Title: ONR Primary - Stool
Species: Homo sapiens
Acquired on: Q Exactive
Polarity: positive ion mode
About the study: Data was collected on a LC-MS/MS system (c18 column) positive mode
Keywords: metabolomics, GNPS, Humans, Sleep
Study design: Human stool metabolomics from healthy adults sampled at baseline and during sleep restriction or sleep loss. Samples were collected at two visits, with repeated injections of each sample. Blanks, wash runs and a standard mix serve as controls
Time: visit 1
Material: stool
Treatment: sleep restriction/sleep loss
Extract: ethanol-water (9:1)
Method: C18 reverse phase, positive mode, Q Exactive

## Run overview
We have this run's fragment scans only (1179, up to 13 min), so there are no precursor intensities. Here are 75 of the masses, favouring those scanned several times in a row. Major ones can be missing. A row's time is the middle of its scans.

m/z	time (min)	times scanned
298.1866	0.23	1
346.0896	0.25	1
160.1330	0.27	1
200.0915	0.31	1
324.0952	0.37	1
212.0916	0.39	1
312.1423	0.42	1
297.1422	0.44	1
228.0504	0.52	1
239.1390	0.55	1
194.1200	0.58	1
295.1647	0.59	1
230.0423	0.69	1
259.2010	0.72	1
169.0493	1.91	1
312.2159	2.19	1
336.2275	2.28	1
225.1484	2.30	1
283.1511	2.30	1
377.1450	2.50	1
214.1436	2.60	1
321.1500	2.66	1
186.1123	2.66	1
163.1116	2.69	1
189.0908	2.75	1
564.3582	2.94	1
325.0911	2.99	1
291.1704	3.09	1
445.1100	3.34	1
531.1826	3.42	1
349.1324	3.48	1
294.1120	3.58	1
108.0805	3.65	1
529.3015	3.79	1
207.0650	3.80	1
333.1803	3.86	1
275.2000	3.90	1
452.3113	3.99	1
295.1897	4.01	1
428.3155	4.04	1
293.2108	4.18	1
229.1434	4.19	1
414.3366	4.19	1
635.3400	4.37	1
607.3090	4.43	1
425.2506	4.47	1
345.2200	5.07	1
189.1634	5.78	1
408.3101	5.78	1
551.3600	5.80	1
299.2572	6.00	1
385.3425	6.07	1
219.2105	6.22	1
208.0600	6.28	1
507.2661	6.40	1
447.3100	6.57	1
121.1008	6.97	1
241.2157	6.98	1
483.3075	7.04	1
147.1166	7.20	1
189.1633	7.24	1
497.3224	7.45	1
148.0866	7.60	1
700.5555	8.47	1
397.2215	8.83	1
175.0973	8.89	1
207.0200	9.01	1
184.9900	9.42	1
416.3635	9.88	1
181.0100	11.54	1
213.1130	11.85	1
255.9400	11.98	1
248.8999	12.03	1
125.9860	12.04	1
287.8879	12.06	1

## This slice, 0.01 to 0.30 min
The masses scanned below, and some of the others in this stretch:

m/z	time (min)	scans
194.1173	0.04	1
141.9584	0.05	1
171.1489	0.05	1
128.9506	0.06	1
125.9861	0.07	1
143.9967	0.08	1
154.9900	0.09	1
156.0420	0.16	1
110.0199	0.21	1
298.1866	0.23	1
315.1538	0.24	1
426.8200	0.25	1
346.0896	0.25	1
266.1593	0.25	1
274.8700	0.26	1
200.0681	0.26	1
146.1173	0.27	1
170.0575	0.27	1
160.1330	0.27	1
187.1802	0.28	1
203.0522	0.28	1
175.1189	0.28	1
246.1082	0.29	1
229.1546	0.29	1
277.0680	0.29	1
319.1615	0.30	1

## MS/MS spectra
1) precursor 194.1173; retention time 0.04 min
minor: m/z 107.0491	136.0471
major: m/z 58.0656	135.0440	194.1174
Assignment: Neutral losses: C3H9N to 135.0440. Tentatively (4-carboxyphenyl)methyl-trimethylazanium, C[N+](C)(C)Cc1ccc(C(=O)O)cc1 or a related isomer (C11H16NO2, [M]+).
Chance of each structure for C11H16NO2 [M]+: (4-carboxyphenyl)methyl-trimethylazanium, C[N+](C)(C)Cc1ccc(C(=O)O)cc1 35% | (3-carboxyphenyl)methyl-trimethylazanium, C[N+](C)(C)Cc1cccc(C(=O)O)c1 6% | something else 59%

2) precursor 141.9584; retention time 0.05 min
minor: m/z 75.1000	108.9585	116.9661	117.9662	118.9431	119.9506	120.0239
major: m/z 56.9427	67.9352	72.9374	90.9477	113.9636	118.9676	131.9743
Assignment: Likely inorganic or metal-containing ion.

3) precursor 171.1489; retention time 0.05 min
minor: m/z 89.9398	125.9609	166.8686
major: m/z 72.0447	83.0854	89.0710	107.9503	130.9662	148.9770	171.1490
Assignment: Tentative composition C9H19N2O+.

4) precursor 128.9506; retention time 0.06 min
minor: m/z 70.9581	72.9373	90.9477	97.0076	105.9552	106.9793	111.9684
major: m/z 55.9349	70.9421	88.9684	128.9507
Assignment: Likely inorganic or metal-containing ion.

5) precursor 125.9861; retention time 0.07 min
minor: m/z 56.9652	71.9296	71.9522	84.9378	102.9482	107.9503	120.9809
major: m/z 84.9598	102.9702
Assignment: Likely inorganic or metal-containing ion.

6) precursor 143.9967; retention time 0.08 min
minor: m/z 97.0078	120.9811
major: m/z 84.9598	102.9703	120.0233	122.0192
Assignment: Likely inorganic or metal-containing ion. A better scan would help confirm this.

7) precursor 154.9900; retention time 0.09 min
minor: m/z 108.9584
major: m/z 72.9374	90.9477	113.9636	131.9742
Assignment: Likely inorganic or metal-containing ion.

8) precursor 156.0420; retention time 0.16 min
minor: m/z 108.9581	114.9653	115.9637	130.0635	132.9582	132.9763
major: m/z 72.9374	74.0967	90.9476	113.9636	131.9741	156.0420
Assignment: Likely inorganic or metal-containing ion. A better scan would help confirm this.

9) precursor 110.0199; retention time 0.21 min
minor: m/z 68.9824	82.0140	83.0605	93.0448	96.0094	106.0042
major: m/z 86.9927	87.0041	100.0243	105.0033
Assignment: Likely inorganic or metal-containing ion.

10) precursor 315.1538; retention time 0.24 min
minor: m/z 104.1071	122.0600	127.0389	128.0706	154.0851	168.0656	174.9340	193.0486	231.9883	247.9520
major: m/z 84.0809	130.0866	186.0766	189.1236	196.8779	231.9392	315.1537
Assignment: Small ions: 168.0656 C8H10NO3+, 130.0866 C6H12NO2+, 127.0389 C6H7O3+, 122.0600 C7H8NO+, 84.0809 C5H10N+. Formula candidates: C14H23N2O6+, score 0.22.

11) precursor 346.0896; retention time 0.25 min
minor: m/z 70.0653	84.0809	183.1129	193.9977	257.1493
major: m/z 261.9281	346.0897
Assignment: Tentative composition C12H21KNO8+. Another ion of the same compound would help confirm this.

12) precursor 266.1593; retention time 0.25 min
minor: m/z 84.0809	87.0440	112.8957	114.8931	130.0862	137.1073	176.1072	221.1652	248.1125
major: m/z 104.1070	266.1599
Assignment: Neutral losses: C6H10O5 to 104.1070. Tentatively C[N+](C)(C)CCOC1OC(CO)C(O)C(O)C1O or a related isomer (C11H24NO6, [M]+).
Chance of each structure for C11H24NO6 [M]+: C[N+](C)(C)CCOC1OC(CO)C(O)C(O)C1O 40% | something else 60%

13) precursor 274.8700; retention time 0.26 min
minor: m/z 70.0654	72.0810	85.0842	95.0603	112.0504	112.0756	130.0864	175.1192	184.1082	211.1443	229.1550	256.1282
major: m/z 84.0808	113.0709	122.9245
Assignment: Small ions: 72.0810 C4H10N+, 70.0654 C4H8N+.

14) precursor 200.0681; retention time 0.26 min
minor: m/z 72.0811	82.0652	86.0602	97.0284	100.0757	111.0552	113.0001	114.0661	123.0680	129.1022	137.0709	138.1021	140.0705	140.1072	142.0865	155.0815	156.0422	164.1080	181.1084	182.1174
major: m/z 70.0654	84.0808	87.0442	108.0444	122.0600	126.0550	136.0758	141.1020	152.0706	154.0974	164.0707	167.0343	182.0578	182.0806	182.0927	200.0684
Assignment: Neutral losses: H2O to 182.0578. Tentative composition C7H15KNO3+. Another ion of the same compound would help confirm this.

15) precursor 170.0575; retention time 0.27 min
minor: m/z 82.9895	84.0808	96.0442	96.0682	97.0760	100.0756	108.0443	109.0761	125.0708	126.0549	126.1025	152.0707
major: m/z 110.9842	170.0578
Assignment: Neutral losses: C3H9N to 110.9842. Tentatively Beta-alanine betaine, C[N+](C)(C)CCC(=O)[O-] or a related isomer (C6H13NO2, [M+K]+). Another ion of the same compound would help confirm this.

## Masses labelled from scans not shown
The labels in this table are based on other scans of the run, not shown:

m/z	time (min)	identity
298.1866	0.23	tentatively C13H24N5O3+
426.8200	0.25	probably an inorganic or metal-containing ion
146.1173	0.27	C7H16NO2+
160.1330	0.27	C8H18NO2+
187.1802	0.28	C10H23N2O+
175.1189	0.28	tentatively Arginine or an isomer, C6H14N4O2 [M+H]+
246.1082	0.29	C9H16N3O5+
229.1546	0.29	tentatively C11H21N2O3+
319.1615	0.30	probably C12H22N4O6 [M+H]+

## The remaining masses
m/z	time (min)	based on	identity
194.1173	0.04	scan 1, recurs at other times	tentatively (4-carboxyphenyl)methyl-trimethylazanium or an isomer, C11H16NO2 [M]+, usually a lab contaminant (perhaps background, or a peak's tail)
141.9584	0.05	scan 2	probably an inorganic or metal-containing ion
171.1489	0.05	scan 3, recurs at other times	tentatively C9H19N2O+ (perhaps background, or a peak's tail)
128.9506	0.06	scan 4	probably an inorganic or metal-containing ion
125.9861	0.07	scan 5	probably an inorganic or metal-containing ion
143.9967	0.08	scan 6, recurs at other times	probably an inorganic or metal-containing ion (perhaps background, or a peak's tail)
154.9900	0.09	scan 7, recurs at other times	probably an inorganic or metal-containing ion (perhaps background, or a peak's tail)
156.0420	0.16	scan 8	probably an inorganic or metal-containing ion
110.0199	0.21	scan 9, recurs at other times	probably an inorganic or metal-containing ion (perhaps background, or a peak's tail)
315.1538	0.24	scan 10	not assigned
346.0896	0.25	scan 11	tentatively C12H21KNO8+
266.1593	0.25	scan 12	tentatively C[N+](C)(C)CCOC1OC(CO)C(O)C(O)C1O or an isomer, C11H24NO6 [M]+
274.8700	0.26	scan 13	not assigned
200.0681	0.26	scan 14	tentatively C7H15KNO3+
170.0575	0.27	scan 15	tentatively Beta-alanine betaine or an isomer, C6H13NO2 [M+K]+
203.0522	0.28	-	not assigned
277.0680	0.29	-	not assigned